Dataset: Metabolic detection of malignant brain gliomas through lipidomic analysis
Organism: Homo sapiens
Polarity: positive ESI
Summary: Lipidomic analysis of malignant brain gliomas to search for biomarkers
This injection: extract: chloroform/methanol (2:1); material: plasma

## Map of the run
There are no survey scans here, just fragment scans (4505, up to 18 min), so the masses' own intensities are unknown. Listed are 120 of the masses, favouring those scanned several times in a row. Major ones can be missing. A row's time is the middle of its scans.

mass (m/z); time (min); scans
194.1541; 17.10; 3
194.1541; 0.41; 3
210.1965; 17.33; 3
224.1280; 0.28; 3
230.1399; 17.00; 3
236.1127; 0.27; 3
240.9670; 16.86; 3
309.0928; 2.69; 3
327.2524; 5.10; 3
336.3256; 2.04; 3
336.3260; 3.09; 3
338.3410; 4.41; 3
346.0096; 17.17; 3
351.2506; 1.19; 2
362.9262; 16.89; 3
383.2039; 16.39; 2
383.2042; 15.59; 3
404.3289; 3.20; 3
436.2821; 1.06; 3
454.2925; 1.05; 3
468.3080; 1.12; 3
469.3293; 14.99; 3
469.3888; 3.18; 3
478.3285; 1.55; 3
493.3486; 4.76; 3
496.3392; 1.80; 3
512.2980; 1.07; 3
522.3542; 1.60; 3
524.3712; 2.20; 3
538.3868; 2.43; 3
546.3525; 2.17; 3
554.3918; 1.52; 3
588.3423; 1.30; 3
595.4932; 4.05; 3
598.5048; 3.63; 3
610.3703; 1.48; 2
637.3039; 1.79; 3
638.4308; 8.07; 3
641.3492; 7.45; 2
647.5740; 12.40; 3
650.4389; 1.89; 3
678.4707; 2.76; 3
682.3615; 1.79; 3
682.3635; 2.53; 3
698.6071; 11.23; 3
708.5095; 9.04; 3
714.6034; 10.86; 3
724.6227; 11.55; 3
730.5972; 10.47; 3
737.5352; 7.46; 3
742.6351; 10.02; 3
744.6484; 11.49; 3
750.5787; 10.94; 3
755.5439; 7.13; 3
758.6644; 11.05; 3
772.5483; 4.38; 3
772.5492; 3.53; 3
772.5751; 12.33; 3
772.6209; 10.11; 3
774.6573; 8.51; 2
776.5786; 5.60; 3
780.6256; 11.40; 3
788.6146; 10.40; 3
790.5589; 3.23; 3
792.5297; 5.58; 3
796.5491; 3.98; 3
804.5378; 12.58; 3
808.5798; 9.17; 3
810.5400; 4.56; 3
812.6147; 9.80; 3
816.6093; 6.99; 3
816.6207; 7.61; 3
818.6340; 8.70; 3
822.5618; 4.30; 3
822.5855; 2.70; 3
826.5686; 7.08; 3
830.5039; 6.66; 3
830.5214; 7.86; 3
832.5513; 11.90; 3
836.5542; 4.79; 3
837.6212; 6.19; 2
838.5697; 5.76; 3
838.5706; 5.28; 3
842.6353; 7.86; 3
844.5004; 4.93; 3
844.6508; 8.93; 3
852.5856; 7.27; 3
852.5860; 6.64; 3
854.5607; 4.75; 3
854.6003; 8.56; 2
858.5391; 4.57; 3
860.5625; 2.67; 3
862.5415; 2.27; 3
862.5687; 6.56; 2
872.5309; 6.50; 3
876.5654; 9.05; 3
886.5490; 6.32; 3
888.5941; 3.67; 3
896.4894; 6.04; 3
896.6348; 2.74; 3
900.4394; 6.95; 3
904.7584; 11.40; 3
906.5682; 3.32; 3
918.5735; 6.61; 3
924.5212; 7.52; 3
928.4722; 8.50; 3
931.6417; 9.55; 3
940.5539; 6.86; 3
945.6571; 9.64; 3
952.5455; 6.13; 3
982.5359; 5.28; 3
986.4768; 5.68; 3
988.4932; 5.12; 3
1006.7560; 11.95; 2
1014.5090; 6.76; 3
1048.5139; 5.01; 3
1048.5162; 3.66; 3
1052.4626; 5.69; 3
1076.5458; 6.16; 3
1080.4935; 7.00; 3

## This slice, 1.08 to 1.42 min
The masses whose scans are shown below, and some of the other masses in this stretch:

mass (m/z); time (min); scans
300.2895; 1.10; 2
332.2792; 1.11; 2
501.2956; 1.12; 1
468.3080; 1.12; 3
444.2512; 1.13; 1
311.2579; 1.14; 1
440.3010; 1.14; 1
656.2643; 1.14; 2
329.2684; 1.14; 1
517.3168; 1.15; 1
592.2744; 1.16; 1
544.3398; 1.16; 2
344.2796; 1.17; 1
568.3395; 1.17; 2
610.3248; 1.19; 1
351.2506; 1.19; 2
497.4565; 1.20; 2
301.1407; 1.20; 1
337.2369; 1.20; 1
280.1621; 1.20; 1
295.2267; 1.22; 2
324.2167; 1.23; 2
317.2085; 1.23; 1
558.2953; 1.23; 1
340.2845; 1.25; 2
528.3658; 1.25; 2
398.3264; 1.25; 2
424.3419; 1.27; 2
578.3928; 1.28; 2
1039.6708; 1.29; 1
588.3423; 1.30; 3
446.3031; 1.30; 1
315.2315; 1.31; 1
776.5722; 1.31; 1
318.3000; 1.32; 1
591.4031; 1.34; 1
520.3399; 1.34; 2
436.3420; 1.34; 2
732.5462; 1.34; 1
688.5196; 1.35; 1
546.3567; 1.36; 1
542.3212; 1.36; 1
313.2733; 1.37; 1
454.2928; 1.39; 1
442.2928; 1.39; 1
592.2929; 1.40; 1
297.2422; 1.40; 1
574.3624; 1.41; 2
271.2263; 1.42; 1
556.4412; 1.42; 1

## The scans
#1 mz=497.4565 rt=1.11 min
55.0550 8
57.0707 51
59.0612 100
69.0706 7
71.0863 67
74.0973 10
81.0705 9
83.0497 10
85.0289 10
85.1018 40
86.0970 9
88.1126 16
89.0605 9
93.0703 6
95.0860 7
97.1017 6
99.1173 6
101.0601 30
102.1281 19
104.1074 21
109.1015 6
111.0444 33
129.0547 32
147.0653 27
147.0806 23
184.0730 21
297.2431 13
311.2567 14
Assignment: Composition C31H61O4+; not identified further. Likely class: Fatty Acyls.
Annotated peaks:
297.2431 C18H33O3+
147.0806 C10H11O+
147.0653 C6H11O4+
129.0547 C6H9O3+
111.0444 C6H7O2+
109.1015 C8H13+
101.0601 C5H9O2+
99.1173 C7H15+
97.1017 C7H13+
95.0860 C7H11+
93.0703 C7H9+
85.1018 C6H13+
85.0289 C4H5O2+
83.0497 C5H7O+
81.0705 C6H9+
71.0863 C5H11+
69.0706 C5H9+
57.0707 C4H9+
55.0550 C4H7+

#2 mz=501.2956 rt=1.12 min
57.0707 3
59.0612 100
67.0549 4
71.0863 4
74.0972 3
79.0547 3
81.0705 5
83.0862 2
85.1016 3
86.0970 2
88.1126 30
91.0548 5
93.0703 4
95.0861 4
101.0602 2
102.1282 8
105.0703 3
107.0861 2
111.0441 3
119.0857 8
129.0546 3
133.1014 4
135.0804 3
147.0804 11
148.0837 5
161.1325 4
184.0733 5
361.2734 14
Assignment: Small ions: 119.0857 C9H11+, 102.1282 C6H16N+, 88.1126 C5H14N+, 81.0705 C6H9+, 59.0612 C2H7N2+. Candidate ion formulas, none certain: C28H41N2O6+ 0.23. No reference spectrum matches.

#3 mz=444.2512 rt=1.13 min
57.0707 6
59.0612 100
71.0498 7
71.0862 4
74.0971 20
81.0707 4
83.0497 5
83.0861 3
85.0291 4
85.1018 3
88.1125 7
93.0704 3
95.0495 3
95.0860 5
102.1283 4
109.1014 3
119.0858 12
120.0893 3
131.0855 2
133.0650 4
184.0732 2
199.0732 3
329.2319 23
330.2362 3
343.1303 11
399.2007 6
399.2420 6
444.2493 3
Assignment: Small ions: 119.0858 C9H11+, 95.0860 C7H11+, 88.1125 C5H14N+, 83.0497 C5H7O+, 74.0971 C4H12N+, 71.0498 C4H7O+, 59.0612 C2H7N2+, 57.0707 C4H9+. No formula scored well. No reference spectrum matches.

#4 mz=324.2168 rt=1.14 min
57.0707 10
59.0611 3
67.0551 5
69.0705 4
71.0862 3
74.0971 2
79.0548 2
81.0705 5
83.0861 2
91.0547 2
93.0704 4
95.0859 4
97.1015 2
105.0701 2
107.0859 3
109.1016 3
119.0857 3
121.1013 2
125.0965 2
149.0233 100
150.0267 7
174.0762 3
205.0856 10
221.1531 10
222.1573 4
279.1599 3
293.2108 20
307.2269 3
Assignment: Ion C18H30NO4+, likely [M+NH4]+ of C18H26O4; structure open. Likely class: Benzene and substituted derivatives.
Annotated peaks:
221.1531 C14H21O2+
149.0233 C8H5O3+
95.0859 C7H11+
81.0705 C6H9+
67.0551 C5H7+
57.0707 C4H9+

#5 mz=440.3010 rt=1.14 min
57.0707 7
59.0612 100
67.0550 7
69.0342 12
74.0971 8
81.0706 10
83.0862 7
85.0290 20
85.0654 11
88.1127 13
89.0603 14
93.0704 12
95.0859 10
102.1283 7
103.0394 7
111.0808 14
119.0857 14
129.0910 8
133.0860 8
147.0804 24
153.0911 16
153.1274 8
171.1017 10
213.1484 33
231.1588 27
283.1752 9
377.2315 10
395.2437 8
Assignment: Small ions: 119.0857 C9H11+, 103.0394 C4H7O3+, 102.1283 C6H16N+, 95.0859 C7H11+, 93.0704 C7H9+, 89.0603 C4H9O2+, 88.1127 C5H14N+, 85.0654 C5H9O+, 85.0290 C4H5O2+, 83.0862 C6H11+, 81.0706 C6H9+, 74.0971 C4H12N+, 69.0342 C4H5O+, 67.0550 C5H7+, 59.0612 C2H7N2+, 57.0707 C4H9+. No formula scored well. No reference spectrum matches.

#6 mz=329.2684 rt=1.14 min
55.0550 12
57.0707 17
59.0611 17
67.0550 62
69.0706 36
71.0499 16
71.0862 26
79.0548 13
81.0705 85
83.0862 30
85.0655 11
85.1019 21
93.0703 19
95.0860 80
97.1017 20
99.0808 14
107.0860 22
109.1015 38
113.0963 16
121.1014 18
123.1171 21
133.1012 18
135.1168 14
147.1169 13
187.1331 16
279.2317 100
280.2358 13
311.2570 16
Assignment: Ion C19H37O4+, likely [M+H]+ of C19H36O4; structure open.
Annotated peaks:
279.2317 C18H31O2+
187.1331 C10H19O3+
147.1169 C11H15+
135.1168 C10H15+
133.1012 C10H13+
123.1171 C9H15+
121.1014 C9H13+
113.0963 C7H13O+
109.1015 C8H13+
107.0860 C8H11+
99.0808 C6H11O+
97.1017 C7H13+
95.0860 C7H11+
93.0703 C7H9+
85.1019 C6H13+
85.0655 C5H9O+
83.0862 C6H11+
81.0705 C6H9+
79.0548 C6H7+
71.0862 C5H11+
71.0499 C4H7O+
69.0706 C5H9+
67.0550 C5H7+
57.0707 C4H9+
55.0550 C4H7+

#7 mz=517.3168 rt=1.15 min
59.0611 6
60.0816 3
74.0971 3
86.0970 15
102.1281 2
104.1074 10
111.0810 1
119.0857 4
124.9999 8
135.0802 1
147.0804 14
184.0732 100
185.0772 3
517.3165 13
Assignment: Small ions: 104.1074 C5H14NO+, 86.0970 C5H12N+, 59.0611 C2H7N2+. No formula scored well. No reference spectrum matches.

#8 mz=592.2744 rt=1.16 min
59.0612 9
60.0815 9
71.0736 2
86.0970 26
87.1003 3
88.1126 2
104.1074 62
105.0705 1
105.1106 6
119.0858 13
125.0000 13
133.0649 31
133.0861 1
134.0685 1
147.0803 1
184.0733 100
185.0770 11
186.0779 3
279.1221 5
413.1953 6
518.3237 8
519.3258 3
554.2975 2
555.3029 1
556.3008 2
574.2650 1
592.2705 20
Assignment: Small ions: 119.0858 C9H11+, 104.1074 C5H14NO+, 86.0970 C5H12N+, 60.0815 C3H10N+, 59.0612 C2H7N2+. No formula scored well. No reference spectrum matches.

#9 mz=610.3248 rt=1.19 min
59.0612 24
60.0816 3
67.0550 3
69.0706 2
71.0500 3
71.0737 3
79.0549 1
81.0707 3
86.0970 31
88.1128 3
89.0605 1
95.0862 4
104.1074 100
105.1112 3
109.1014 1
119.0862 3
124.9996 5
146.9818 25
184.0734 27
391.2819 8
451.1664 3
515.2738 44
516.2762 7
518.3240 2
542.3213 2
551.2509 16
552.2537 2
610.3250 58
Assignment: Small ions: 104.1074 C5H14NO+, 86.0970 C5H12N+, 59.0612 C2H7N2+. No formula scored well. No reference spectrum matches.

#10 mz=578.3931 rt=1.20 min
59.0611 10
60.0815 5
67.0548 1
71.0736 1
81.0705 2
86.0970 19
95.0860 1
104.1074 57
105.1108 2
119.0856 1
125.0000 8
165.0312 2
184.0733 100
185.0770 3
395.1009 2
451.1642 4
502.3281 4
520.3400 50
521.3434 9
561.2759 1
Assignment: Small ions: 104.1074 C5H14NO+, 86.0970 C5H12N+, 59.0611 C2H7N2+. No formula scored well. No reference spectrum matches.

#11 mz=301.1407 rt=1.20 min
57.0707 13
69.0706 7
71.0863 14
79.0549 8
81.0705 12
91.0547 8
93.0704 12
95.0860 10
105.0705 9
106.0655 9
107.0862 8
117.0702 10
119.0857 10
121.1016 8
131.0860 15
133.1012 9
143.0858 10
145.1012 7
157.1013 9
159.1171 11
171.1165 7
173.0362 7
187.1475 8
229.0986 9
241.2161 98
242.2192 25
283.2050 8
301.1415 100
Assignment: Ion C16H22NaO4+, likely [M+Na]+ of C16H22O4; structure open.

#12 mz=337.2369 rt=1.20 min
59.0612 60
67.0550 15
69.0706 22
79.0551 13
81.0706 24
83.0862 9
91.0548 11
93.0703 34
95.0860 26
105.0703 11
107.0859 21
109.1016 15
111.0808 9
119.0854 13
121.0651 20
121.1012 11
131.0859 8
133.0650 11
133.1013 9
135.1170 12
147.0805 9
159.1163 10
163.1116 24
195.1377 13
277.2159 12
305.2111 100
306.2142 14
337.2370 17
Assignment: Ion C20H33O4+, likely [M+H]+ of C20H32O4; structure open.
Annotated peaks:
337.2370 C20H33O4+ precursor
305.2111 C19H29O3+ loss of CH4O
277.2159 C18H29O2+ loss of C2H4O2
195.1377 C12H19O2+
163.1116 C11H15O+
159.1163 C12H15+
147.0805 C10H11O+
135.1170 C10H15+
133.1013 C10H13+
133.0650 C9H9O+
131.0859 C10H11+
121.1012 C9H13+
121.0651 C8H9O+
119.0854 C9H11+
111.0808 C7H11O+
109.1016 C8H13+
107.0859 C8H11+
105.0703 C8H9+
95.0860 C7H11+
93.0703 C7H9+
91.0548 C7H7+
83.0862 C6H11+
81.0706 C6H9+
79.0551 C6H7+
69.0706 C5H9+
67.0550 C5H7+

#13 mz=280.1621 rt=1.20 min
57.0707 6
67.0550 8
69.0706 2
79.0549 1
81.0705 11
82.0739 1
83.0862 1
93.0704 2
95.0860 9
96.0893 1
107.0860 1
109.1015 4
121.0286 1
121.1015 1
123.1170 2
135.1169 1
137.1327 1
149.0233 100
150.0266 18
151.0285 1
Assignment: Small ions: 95.0860 C7H11+, 81.0705 C6H9+, 67.0550 C5H7+, 57.0707 C4H9+. No formula scored well. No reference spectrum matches.

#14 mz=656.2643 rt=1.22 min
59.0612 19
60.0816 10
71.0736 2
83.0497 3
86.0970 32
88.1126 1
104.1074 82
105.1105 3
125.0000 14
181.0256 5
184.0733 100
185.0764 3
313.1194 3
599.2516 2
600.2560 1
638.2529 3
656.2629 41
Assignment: Small ions: 104.1074 C5H14NO+, 86.0970 C5H12N+, 60.0816 C3H10N+, 59.0612 C2H7N2+. No formula scored well. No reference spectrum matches.

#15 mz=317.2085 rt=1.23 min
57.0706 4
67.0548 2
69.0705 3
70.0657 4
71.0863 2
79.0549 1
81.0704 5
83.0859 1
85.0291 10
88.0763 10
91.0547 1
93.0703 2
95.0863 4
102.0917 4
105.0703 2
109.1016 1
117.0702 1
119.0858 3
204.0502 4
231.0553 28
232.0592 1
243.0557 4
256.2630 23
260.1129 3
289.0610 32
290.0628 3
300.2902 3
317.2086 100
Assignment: Small ions: 119.0858 C9H11+, 105.0703 C8H9+, 95.0863 C7H11+, 93.0703 C7H9+, 88.0763 C4H10NO+, 85.0291 C4H5O2+, 81.0704 C6H9+, 71.0863 C5H11+, 70.0657 C4H8N+, 69.0705 C5H9+, 67.0548 C5H7+, 57.0706 C4H9+. No formula scored well. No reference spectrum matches.

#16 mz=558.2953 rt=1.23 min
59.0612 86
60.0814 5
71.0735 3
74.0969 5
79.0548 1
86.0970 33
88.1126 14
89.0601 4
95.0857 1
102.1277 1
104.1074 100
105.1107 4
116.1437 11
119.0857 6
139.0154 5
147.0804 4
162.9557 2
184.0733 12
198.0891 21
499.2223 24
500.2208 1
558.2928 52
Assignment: Losses from the precursor: C3H9N to 499.2223. Small ions: 119.0857 C9H11+, 116.1437 C7H18N+, 104.1074 C5H14NO+, 88.1126 C5H14N+, 86.0970 C5H12N+, 74.0969 C4H12N+, 59.0612 C2H7N2+. No formula scored well. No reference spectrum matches.

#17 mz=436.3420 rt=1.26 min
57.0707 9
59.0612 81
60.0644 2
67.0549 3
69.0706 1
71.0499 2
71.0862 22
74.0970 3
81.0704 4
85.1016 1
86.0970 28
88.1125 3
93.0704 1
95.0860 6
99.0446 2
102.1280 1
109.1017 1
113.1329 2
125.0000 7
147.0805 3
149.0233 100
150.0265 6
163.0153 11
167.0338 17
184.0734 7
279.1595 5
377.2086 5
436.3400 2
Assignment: Best ion formula, uncertain: C26H46NO4+. Likely class: Benzene and substituted derivatives.
Annotated peaks:
436.3400 C26H46NO4+ precursor
279.1595 C16H23O4+
167.0338 C8H7O4+
149.0233 C8H5O3+
95.0860 C7H11+
71.0862 C5H11+
57.0707 C4H9+

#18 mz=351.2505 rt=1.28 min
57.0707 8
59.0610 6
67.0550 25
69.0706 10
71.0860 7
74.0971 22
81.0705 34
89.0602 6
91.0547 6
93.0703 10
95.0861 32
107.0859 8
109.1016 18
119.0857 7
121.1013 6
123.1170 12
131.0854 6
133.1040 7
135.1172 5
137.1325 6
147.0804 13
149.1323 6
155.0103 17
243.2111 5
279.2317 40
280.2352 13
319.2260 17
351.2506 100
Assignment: Appears at about the same time as scan 6, and the two masses fit one molecule, C19H36O4, as [M+H]+ there and [M+Na]+ here. Going by this scan only: Losses from the precursor: CH4O to 319.2260. Small ions: 149.1323 C11H17+, 137.1325 C10H17+, 135.1172 C10H15+, 131.0854 C10H11+, 123.1170 C9H15+, 121.1013 C9H13+, 119.0857 C9H11+, 109.1016 C8H13+, 107.0859 C8H11+, 95.0861 C7H11+, 93.0703 C7H9+, 91.0547 C7H7+, 89.0602 C4H9O2+, 81.0705 C6H9+, 74.0971 C4H12N+, 71.0860 C5H11+, 69.0706 C5H9+, 67.0550 C5H7+, 59.0610 C2H7N2+, 57.0707 C4H9+. No formula scored well. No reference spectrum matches.

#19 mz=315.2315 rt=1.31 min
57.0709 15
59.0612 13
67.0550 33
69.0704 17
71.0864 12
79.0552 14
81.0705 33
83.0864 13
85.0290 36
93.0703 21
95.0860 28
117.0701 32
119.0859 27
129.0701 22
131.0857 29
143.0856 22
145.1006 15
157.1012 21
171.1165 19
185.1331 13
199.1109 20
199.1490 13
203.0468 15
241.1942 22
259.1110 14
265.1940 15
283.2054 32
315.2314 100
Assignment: Composition C21H31O2+; not identified further.
Annotated peaks:
315.2314 C21H31O2+ precursor
283.2054 C20H27O+ loss of CH4O
199.1490 C15H19+
185.1331 C14H17+
171.1165 C13H15+
157.1012 C12H13+
145.1006 C11H13+
143.0856 C11H11+
131.0857 C10H11+
129.0701 C10H9+
119.0859 C9H11+
117.0701 C9H9+
95.0860 C7H11+
93.0703 C7H9+
85.0290 C4H5O2+
83.0864 C6H11+
81.0705 C6H9+
79.0552 C6H7+
71.0864 C5H11+
69.0704 C5H9+
67.0550 C5H7+
57.0709 C4H9+

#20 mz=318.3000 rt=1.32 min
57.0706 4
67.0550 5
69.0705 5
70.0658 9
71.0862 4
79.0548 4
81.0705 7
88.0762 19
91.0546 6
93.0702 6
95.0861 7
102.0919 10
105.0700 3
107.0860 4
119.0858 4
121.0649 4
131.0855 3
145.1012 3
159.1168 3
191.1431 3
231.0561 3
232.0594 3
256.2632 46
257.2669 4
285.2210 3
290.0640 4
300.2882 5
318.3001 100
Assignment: Composition C18H40NO3+; not identified further.
Annotated peaks:
318.3001 C18H40NO3+ precursor
256.2632 C16H34NO+ loss of C2H6O2
119.0858 C9H11+
107.0860 C8H11+
105.0700 C8H9+
95.0861 C7H11+
93.0702 C7H9+
91.0546 C7H7+
81.0705 C6H9+
79.0548 C6H7+
71.0862 C5H11+
69.0705 C5H9+
67.0550 C5H7+
57.0706 C4H9+

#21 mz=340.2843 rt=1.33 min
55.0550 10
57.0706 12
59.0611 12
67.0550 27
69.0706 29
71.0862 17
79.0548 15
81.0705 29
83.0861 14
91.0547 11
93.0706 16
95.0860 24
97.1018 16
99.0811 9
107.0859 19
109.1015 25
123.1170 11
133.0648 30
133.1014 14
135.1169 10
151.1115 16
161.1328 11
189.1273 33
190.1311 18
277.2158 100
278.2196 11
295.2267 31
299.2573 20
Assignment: Composition C20H38NO3+; not identified further.
Annotated peaks:
299.2573 C18H35O3+ loss of C2H3N
295.2267 C18H31O3+ loss of C2H7N
277.2158 C18H29O2+
161.1328 C12H17+
151.1115 C10H15O+
135.1169 C10H15+
133.1014 C10H13+
133.0648 C9H9O+
123.1170 C9H15+
109.1015 C8H13+
107.0859 C8H11+
99.0811 C6H11O+
97.1018 C7H13+
95.0860 C7H11+
93.0706 C7H9+
91.0547 C7H7+
83.0861 C6H11+
81.0705 C6H9+
79.0548 C6H7+
71.0862 C5H11+
69.0706 C5H9+
67.0550 C5H7+
57.0706 C4H9+
55.0550 C4H7+

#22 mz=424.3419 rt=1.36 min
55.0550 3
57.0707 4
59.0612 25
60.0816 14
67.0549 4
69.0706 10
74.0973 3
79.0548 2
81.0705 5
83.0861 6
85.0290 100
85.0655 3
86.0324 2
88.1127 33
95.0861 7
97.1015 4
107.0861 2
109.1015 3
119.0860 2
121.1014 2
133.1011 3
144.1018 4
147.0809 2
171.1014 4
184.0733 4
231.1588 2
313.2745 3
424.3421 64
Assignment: Composition C25H46NO4+; not identified further. Likely class: Fatty Acyls.
Annotated peaks:
424.3421 C25H46NO4+ precursor
144.1018 C7H14NO2+
95.0861 C7H11+
88.1127 C5H14N+
85.0290 C4H5O2+
83.0861 C6H11+
81.0705 C6H9+
69.0706 C5H9+
67.0549 C5H7+
60.0816 C3H10N+

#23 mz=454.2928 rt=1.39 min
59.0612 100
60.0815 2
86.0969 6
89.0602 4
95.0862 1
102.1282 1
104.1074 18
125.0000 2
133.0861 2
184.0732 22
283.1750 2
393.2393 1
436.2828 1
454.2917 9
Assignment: Tentatively the lipid LPC 13:0 (C21H44NO7P, [M+H]+). Much of the strong signal is not assigned to this ion.

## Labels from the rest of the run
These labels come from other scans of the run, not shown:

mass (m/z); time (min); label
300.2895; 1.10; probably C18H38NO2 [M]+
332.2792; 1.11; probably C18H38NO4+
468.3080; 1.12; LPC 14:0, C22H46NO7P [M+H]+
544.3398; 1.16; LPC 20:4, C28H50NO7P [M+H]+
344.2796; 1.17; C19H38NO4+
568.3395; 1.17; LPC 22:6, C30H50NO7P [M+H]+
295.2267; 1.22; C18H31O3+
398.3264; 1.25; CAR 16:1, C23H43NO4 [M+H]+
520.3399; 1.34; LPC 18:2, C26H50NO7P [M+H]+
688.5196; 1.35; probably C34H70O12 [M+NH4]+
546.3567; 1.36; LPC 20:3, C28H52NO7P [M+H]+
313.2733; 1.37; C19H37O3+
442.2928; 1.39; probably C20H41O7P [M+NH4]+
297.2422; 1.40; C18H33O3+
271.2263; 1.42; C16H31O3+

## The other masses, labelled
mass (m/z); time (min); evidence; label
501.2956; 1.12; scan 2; unassigned
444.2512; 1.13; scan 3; unassigned
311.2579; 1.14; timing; probably [M+H-H2O]+ of the molecule that gives 329.2684 (C19H36O4)
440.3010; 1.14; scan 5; unassigned
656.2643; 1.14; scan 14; unassigned
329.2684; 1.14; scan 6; probably C19H36O4 [M+H]+
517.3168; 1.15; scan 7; unassigned
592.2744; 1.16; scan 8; unassigned
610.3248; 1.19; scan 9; unassigned
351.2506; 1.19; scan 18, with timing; probably [M+Na]+ of the molecule that gives 329.2684 (C19H36O4)
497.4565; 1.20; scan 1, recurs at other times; C31H61O4+ (perhaps background, or a peak's tail)
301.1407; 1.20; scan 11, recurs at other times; probably C16H22O4 [M+Na]+ (perhaps background, or a peak's tail)
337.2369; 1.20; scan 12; probably C20H32O4 [M+H]+
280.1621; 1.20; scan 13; unassigned
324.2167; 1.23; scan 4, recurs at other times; probably C18H26O4 [M+NH4]+ (perhaps background, or a peak's tail)
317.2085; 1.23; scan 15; unassigned
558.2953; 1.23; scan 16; unassigned
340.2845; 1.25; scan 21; C20H38NO3+
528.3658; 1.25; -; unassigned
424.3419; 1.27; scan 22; C25H46NO4+
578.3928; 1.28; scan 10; unassigned
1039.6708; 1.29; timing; probably [2M+H]+ of the molecule that gives 520.3399 (LPC 18:2)
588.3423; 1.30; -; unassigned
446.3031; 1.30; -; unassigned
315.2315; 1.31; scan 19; C21H31O2+
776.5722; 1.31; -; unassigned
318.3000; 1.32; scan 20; C18H40NO3+
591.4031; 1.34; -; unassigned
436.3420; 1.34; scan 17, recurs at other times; tentatively C26H46NO4+ (perhaps background, or a peak's tail)
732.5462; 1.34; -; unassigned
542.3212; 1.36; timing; probably [M+Na]+ of the molecule that gives 520.3399 (LPC 18:2)
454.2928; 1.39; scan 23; tentatively LPC 13:0, C21H44NO7P [M+H]+ (the spectrum may be mixed), often an added standard
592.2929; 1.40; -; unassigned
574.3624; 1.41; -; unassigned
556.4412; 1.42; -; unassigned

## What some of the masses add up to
- At 1.14 min, 3 masses probably come from one molecule, C19H36O4: 329.2684 [M+H]+, 351.2506 [M+Na]+ and 311.2579 [M+H-H2O]+.
- At 1.34 min, 3 masses probably come from one molecule, LPC 18:2 (C26H50NO7P): 520.3399 [M+H]+, 542.3212 [M+Na]+ and 1039.6708 [2M+H]+.